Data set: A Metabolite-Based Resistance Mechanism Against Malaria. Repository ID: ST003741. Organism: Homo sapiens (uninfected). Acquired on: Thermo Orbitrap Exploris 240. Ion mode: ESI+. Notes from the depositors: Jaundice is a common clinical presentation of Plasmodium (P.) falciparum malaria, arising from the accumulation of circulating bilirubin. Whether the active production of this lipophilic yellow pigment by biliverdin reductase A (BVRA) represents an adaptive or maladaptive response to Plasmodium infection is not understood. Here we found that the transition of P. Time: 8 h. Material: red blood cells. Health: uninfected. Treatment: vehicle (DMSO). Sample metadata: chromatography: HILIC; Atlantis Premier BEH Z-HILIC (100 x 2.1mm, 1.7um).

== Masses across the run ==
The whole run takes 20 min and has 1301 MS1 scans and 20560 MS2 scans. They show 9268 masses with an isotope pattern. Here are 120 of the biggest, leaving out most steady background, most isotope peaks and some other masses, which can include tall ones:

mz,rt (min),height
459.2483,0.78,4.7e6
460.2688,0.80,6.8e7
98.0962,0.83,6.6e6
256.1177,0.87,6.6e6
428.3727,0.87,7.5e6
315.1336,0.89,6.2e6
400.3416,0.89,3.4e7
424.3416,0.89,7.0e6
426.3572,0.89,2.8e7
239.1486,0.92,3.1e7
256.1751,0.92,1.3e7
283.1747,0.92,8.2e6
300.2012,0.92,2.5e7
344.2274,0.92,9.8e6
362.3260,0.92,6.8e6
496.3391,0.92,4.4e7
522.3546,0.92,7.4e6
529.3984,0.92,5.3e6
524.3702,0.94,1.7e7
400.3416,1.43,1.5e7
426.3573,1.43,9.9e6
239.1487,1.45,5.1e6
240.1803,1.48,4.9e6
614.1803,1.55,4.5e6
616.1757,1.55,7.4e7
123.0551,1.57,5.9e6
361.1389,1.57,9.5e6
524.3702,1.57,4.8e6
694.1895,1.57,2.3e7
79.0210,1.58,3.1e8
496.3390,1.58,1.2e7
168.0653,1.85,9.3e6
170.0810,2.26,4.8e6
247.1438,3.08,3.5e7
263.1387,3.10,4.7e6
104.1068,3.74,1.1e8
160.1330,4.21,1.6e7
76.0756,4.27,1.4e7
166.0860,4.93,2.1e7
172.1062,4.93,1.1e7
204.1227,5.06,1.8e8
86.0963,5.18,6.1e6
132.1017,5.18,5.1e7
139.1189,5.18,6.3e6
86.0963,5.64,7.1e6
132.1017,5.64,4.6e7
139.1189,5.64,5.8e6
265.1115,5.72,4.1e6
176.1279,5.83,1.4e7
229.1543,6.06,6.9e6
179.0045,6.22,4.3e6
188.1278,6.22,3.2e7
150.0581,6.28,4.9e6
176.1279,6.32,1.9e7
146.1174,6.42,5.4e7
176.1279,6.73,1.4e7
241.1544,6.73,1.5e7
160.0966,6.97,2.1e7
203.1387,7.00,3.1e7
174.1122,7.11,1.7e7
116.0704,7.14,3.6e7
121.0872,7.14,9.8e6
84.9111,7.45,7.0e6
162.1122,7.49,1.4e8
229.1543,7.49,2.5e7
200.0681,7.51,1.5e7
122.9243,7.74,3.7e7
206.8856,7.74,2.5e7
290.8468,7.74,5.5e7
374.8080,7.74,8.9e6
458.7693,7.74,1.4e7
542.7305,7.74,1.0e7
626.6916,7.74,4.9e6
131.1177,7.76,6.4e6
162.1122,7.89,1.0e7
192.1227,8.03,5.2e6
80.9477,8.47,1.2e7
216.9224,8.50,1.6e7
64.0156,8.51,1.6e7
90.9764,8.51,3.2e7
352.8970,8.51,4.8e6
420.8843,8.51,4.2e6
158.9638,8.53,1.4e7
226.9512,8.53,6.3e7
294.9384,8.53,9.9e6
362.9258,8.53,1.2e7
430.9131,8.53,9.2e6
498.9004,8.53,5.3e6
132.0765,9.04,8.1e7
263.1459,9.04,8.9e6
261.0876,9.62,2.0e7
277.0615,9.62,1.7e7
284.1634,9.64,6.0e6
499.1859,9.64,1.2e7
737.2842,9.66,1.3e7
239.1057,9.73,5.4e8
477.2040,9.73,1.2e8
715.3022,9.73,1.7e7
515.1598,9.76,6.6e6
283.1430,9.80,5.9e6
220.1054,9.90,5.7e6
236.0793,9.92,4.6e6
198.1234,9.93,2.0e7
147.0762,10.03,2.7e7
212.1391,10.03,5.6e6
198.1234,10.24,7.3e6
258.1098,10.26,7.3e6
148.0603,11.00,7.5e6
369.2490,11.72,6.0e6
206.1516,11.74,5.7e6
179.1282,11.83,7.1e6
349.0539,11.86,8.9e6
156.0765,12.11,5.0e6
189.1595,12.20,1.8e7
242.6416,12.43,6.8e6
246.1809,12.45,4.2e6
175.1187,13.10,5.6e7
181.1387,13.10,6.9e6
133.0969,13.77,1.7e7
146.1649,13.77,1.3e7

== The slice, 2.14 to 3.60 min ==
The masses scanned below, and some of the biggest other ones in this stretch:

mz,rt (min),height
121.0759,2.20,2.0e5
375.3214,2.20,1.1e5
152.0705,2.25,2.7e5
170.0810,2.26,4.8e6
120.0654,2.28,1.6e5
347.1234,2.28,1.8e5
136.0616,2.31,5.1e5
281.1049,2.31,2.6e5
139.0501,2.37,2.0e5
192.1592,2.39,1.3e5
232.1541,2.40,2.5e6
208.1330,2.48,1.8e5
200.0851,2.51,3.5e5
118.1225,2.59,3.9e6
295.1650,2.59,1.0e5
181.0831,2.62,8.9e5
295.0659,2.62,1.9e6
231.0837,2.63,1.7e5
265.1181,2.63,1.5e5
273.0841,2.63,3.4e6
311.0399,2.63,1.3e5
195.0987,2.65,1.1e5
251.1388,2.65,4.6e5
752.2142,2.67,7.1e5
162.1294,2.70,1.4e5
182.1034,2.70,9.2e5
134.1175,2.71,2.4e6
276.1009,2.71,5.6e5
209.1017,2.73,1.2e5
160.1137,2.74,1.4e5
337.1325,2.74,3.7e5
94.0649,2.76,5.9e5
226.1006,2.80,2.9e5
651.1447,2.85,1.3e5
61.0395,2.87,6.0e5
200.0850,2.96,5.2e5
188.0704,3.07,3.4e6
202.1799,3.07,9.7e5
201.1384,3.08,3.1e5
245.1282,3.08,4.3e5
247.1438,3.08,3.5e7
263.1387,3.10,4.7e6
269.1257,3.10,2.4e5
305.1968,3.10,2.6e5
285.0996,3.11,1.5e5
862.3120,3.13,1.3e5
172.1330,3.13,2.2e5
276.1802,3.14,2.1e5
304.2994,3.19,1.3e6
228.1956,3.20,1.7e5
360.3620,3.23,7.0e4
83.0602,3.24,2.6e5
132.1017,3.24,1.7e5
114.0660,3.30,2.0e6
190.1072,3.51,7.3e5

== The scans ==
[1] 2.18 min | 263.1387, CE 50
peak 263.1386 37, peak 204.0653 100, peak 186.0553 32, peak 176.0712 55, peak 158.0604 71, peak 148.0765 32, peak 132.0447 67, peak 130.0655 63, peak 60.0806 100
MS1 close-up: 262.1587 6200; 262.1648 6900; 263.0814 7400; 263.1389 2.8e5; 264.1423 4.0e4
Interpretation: Composition C14H19N2O3+; not identified further.
Annotated peaks:
  60.0806 C3H10N+
  130.0655 C9H8N+
  132.0447 C8H6NO+
  148.0765 C9H10NO+
  158.0604 C10H8NO+
  176.0712 C10H10NO2+
  186.0553 C11H8NO2+
  204.0653 C11H10NO3+
  263.1386 C14H19N2O3+ (precursor)

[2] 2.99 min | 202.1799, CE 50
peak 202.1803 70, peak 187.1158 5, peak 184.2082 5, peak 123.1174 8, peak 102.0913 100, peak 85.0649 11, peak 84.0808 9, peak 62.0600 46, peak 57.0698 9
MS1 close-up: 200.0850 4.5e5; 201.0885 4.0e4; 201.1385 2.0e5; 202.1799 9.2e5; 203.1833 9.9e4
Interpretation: Putatively 4-Hydroxy-1-(2-hydroxyethyl)-2,2,6,6-tetramethylpiperidine (C11H23NO2, [M+H]+): CC1(C)CC(O)CC(C)(C)N1CCO.
Annotated peaks:
  57.0698 C4H9+
  62.0600 C2H8NO+
  84.0808 C5H10N+ tetrahydropyridinium (piperidine type)
  85.0649 C5H9O+
  102.0913 C5H12NO+
  123.1174 C9H15+
  202.1803 C11H24NO2+ (precursor)

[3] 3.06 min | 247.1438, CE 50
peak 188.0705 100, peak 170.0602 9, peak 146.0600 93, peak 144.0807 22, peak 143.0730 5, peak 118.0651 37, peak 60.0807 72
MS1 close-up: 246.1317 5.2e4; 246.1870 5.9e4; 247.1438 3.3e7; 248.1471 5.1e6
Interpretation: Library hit: Hypaphorine; C14H18N2O2; [M+H]+; C[N+](C)(C)C(Cc1c[nH]c2ccccc12)C(=O)[O-].
Annotated peaks:
  60.0807 C3H10N+ protonated trimethylamine
  118.0651 C8H8N+ (piece *c1c[nH]c2ccccc12)
  144.0807 C10H10N+
  146.0600 C9H8NO+
  170.0602 C11H8NO+
  188.0705 C11H10NO2+

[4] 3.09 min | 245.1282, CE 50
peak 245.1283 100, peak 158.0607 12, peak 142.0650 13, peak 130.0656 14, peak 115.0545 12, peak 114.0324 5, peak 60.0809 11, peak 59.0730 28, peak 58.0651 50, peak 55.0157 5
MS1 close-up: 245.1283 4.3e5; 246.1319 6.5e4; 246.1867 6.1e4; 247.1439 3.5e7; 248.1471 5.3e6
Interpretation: Composition C14H17N2O2+; not identified further.
Annotated peaks:
  58.0651 C3H8N+
  60.0809 C3H10N+
  115.0545 C9H7+
  130.0656 C9H8N+
  142.0650 C10H8N+
  158.0607 C10H8NO+
  245.1283 C14H17N2O2+ (precursor)

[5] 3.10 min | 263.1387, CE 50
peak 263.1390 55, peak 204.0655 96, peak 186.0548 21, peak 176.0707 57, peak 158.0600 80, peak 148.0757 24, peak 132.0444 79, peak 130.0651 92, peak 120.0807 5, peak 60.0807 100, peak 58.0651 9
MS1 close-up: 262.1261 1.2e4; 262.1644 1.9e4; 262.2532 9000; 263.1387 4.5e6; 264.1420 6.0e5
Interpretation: Composition C14H19N2O3+; not identified further.
Annotated peaks:
  58.0651 C3H8N+
  60.0807 C3H10N+
  120.0807 C8H10N+
  130.0651 C9H8N+
  132.0444 C8H6NO+
  148.0757 C9H10NO+
  158.0600 C10H8NO+
  176.0707 C10H10NO2+
  186.0548 C11H8NO2+
  204.0655 C11H10NO3+
  263.1390 C14H19N2O3+ (precursor)

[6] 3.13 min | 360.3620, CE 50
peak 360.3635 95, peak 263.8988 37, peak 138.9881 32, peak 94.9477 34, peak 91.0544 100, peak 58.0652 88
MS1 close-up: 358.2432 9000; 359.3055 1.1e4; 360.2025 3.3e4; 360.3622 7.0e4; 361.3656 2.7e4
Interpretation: Composition C25H46N+; not identified further.
Annotated peaks:
  58.0652 C3H8N+
  91.0544 C7H7+
  360.3635 C25H46N+ (precursor)

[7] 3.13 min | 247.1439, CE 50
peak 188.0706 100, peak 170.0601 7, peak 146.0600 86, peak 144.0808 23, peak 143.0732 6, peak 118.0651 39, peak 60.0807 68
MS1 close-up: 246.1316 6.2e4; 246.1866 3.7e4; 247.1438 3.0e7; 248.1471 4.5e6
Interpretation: [M+H]+ of Hypaphorine (C14H18N2O2); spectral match. C[N+](C)(C)C(Cc1c[nH]c2ccccc12)C(=O)[O-].
Annotated peaks:
  60.0807 C3H10N+ protonated trimethylamine
  118.0651 C8H8N+ (piece *c1c[nH]c2ccccc12)
  144.0808 C10H10N+
  146.0600 C9H8NO+
  170.0601 C11H8NO+
  188.0706 C11H10NO2+

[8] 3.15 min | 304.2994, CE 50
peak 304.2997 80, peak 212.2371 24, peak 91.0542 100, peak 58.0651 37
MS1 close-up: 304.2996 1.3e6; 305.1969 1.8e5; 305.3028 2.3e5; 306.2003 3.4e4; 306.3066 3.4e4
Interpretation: Composition C21H38N+; not identified further.
Annotated peaks:
  58.0651 C3H8N+
  91.0542 C7H7+
  212.2371 C14H30N+
  304.2997 C21H38N+ (precursor)

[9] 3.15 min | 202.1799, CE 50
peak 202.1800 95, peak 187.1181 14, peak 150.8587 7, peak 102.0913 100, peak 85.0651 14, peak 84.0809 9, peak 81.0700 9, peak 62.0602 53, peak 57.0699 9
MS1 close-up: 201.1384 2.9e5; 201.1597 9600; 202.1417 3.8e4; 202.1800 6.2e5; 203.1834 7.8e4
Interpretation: [M+H]+ of 4-Hydroxy-1-(2-hydroxyethyl)-2,2,6,6-tetramethylpiperidine (C11H23NO2); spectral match. CC1(C)CC(O)CC(C)(C)N1CCO.
Annotated peaks:
  57.0699 C4H9+
  62.0602 C2H8NO+
  81.0700 C6H9+
  84.0809 C5H10N+ tetrahydropyridinium (piperidine type)
  85.0651 C5H9O+
  102.0913 C5H12NO+
  202.1800 C11H24NO2+ (precursor)

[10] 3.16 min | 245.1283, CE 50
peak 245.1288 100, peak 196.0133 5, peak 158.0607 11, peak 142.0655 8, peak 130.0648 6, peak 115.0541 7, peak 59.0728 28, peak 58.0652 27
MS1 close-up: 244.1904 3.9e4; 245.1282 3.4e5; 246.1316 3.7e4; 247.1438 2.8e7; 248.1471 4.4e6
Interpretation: Composition C14H17N2O2+; not identified further.
Annotated peaks:
  58.0652 C3H8N+
  115.0541 C9H7+
  130.0648 C9H8N+
  142.0655 C10H8N+
  158.0607 C10H8NO+
  245.1288 C14H17N2O2+ (precursor)

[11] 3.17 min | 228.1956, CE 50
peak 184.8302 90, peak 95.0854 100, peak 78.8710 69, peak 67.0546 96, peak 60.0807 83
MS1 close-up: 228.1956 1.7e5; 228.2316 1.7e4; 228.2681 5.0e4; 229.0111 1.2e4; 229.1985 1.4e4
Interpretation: Composition C13H26NO2+; not identified further.
Annotated peaks:
  60.0807 C3H10N+
  67.0546 C5H7+
  95.0854 C7H11+

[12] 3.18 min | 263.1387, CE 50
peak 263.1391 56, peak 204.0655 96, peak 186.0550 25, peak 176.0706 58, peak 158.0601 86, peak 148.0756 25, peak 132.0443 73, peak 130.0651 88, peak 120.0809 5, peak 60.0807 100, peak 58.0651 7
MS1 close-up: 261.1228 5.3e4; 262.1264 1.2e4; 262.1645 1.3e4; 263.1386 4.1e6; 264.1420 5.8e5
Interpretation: Composition C14H19N2O3+; not identified further.
Annotated peaks:
  58.0651 C3H8N+
  60.0807 C3H10N+
  120.0809 C8H10N+
  130.0651 C9H8N+
  132.0443 C8H6NO+
  148.0756 C9H10NO+
  158.0601 C10H8NO+
  176.0706 C10H10NO2+
  186.0550 C11H8NO2+
  204.0655 C11H10NO3+
  263.1391 C14H19N2O3+ (precursor)

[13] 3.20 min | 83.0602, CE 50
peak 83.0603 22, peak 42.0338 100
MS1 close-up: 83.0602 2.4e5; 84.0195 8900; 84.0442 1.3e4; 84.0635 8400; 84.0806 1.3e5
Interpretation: Composition C4H7N2+; not identified further.
Annotated peaks:
  42.0338 C2H4N+
  83.0603 C4H7N2+ (precursor)

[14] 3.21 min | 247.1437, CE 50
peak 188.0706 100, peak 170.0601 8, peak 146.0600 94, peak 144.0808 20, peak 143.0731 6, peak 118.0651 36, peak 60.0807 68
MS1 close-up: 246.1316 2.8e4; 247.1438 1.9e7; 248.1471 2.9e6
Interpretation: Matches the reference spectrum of Hypaphorine. Formula C14H18N2O2, ion [M+H]+, structure C[N+](C)(C)C(Cc1c[nH]c2ccccc12)C(=O)[O-].
Annotated peaks:
  60.0807 C3H10N+ protonated trimethylamine
  118.0651 C8H8N+ (piece *c1c[nH]c2ccccc12)
  144.0808 C10H10N+
  146.0600 C9H8NO+
  170.0601 C11H8NO+
  188.0706 C11H10NO2+

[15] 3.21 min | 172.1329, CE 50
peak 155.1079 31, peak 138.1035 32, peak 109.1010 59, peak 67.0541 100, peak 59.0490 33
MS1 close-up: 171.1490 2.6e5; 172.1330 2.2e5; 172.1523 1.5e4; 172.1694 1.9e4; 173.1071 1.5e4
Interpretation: Composition C9H18NO2+; not identified further.
Annotated peaks:
  59.0490 C3H7O+
  67.0541 C5H7+
  109.1010 C8H13+

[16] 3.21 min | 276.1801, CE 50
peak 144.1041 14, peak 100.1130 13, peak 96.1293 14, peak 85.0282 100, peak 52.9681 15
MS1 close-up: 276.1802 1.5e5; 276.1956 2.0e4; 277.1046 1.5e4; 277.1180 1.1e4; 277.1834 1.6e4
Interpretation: Composition C13H26NO5+; not identified further.
Annotated peaks:
  85.0282 C4H5O2+
  100.1130 C6H14N+

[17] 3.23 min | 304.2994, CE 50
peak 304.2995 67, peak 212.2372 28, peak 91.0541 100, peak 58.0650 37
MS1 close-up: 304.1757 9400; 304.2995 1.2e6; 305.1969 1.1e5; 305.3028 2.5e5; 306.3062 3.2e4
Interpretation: Benzododecinium, CCCCCCCCCCCC[N+](C)(C)Cc1ccccc1 or a close isomer (C21H38N, [M]+).
Annotated peaks:
  58.0650 C3H8N+
  91.0541 C7H7+
  212.2372 C14H30N+
  304.2995 C21H38N+ (precursor)

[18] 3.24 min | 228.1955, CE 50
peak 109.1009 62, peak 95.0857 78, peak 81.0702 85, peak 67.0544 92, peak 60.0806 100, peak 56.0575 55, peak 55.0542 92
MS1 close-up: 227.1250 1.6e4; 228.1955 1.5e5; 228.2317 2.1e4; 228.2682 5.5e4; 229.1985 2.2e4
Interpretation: Composition C13H26NO2+; not identified further.
Annotated peaks:
  55.0542 C4H7+
  60.0806 C3H10N+
  67.0544 C5H7+
  81.0702 C6H9+
  95.0857 C7H11+
  109.1009 C8H13+

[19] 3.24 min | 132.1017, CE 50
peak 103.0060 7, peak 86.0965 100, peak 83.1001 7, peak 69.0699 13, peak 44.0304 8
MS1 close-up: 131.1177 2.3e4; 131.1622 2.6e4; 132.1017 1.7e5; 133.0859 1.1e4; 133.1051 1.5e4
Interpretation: Likely formula C6H13NO2 ([M+H]+, ion C6H14NO2+).
Annotated peaks:
  69.0699 C5H9+
  86.0965 C5H12N+
Candidates for C6H13NO2 [M+H]+, with the chance of each:
  Leucine, CC(C)CC(N)C(=O)O (37%)
  Isoleucine, CCC(C)C(N)C(=O)O (10%)
  Norleucine, CCCCC(N)C(=O)O (6%)
  none of these (47%)

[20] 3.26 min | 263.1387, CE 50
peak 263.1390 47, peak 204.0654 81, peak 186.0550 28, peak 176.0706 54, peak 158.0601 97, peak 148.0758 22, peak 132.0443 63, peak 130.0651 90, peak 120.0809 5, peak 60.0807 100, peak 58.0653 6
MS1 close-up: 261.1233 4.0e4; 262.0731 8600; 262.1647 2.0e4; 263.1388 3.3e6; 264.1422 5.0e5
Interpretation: Composition C14H19N2O3+; not identified further.
Annotated peaks:
  58.0653 C3H8N+
  60.0807 C3H10N+
  120.0809 C8H10N+
  130.0651 C9H8N+
  132.0443 C8H6NO+
  148.0758 C9H10NO+
  158.0601 C10H8NO+
  176.0706 C10H10NO2+
  186.0550 C11H8NO2+
  204.0654 C11H10NO3+
  263.1390 C14H19N2O3+ (precursor)

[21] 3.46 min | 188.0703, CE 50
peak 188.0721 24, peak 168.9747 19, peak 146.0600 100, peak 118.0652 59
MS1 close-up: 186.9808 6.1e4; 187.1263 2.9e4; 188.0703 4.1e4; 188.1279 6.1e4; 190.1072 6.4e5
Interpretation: This mass peaks at the same time as that of scan 3, whose fragments include this mass, so it may be a piece broken off in the ion source. Going by this scan only: Composition C11H10NO2+; not identified further.
Annotated peaks:
  118.0652 C8H8N+
  146.0600 C9H8NO+
  188.0721 C11H10NO2+ (precursor)

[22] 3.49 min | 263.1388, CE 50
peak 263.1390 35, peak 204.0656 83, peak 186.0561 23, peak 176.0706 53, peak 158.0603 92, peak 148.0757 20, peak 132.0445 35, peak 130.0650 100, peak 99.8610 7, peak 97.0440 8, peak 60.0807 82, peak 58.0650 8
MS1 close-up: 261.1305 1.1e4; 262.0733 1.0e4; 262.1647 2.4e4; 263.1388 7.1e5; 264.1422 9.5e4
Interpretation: Composition C14H19N2O3+; not identified further.
Annotated peaks:
  58.0650 C3H8N+
  60.0807 C3H10N+
  130.0650 C9H8N+
  132.0445 C8H6NO+
  148.0757 C9H10NO+
  158.0603 C10H8NO+
  176.0706 C10H10NO2+
  204.0656 C11H10NO3+
  263.1390 C14H19N2O3+ (precursor)

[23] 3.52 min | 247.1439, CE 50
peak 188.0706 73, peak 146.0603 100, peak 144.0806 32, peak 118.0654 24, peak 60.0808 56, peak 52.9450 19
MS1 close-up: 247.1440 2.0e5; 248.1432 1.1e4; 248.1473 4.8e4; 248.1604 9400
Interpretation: Level 2: Hypaphorine | C14H18N2O2 | [M+H]+ | C[N+](C)(C)C(Cc1c[nH]c2ccccc12)C(=O)[O-].
Annotated peaks:
  60.0808 C3H10N+ protonated trimethylamine
  118.0654 C8H8N+ (piece *c1c[nH]c2ccccc12)
  144.0806 C10H10N+
  146.0603 C9H8NO+
  188.0706 C11H10NO2+

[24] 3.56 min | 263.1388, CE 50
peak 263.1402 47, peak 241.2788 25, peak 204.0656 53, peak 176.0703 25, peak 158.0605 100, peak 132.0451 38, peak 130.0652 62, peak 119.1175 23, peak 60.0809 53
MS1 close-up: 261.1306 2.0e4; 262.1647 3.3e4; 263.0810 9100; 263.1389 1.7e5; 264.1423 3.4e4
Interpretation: Composition C14H19N2O3+; not identified further.
Annotated peaks:
  60.0809 C3H10N+
  130.0652 C9H8N+
  132.0451 C8H6NO+
  158.0605 C10H8NO+
  176.0703 C10H10NO2+
  204.0656 C11H10NO3+
  263.1402 C14H19N2O3+ (precursor)

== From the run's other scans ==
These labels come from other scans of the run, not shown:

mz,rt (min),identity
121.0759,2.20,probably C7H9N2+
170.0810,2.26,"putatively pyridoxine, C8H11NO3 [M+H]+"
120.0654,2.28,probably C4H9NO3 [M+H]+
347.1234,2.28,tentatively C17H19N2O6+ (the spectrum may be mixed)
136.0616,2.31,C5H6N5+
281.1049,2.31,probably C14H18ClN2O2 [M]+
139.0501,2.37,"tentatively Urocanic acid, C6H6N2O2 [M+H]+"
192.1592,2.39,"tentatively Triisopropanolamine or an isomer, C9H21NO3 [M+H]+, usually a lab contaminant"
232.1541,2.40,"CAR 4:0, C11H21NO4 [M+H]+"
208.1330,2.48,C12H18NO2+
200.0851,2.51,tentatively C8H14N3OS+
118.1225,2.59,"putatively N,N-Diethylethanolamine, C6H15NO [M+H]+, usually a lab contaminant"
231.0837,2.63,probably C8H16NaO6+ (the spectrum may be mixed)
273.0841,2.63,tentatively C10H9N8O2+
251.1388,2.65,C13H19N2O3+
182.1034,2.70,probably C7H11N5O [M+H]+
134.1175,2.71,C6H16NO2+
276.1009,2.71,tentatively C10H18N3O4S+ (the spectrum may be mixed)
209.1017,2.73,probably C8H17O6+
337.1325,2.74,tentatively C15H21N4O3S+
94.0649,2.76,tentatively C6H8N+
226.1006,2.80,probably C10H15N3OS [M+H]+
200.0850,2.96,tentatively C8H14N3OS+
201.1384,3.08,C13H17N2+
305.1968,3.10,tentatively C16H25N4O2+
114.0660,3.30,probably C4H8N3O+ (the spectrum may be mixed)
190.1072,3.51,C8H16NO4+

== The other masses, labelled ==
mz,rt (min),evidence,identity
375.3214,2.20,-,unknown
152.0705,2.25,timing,probably [M+H-H2O]+ of the molecule that gives 170.0810 (putatively pyridoxine)
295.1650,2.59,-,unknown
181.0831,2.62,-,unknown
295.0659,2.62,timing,probably [M+Na]+ of the molecule that gives 273.0841 (tentatively C10H8N8O2)
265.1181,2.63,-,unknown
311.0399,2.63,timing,probably [M+K]+ of the molecule that gives 273.0841 (tentatively C10H8N8O2)
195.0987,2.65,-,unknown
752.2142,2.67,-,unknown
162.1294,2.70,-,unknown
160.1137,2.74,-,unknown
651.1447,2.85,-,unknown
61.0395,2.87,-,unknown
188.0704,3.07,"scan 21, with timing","C11H10NO2+, probably an in-source fragment of the molecule that gives 247.1438 (putatively Hypaphorine)"
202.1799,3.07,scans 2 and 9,"putatively 4-Hydroxy-1-(2-hydroxyethyl)-2,2,6,6-tetramethylpiperidine, C11H23NO2 [M+H]+, usually a lab contaminant"
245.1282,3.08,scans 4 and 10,C14H17N2O2+
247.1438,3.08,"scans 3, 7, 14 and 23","putatively Hypaphorine, C14H18N2O2 [M+H]+"
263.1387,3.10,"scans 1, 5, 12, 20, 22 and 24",C14H19N2O3+
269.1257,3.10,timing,probably [M+Na]+ of the molecule that gives 247.1438 (putatively Hypaphorine)
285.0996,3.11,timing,probably [M+K]+ of the molecule that gives 247.1438 (putatively Hypaphorine)
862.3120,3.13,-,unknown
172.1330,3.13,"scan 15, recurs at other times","C9H18NO2+ (perhaps background, or a peak's tail)"
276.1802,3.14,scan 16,C13H26NO5+
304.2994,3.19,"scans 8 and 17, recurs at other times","Benzododecinium or an isomer, C21H38N [M]+, usually a lab contaminant (perhaps background, or a peak's tail)"
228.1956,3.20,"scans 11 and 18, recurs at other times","C13H26NO2+ (perhaps background, or a peak's tail)"
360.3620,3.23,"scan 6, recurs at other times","C25H46N+ (perhaps background, or a peak's tail)"
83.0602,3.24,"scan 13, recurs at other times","C4H7N2+ (perhaps background, or a peak's tail)"
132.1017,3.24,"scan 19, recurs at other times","probably C6H13NO2 [M+H]+ (perhaps background, or a peak's tail)"

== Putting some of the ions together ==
- At 2.26 min, 2 masses probably come from one molecule, putatively pyridoxine (C8H11NO3): 170.0810 [M+H]+ and 152.0705 [M+H-H2O]+.
- At 2.63 min, 3 masses probably come from one molecule, C10H8N8O2: 273.0841 [M+H]+, 295.0659 [M+Na]+ and 311.0399 [M+K]+.
- At 3.08 min, 4 masses probably come from one molecule, putatively Hypaphorine (C14H18N2O2): 247.1438 [M+H]+, 269.1257 [M+Na]+, 285.0996 [M+K]+ and 188.0704 fragment.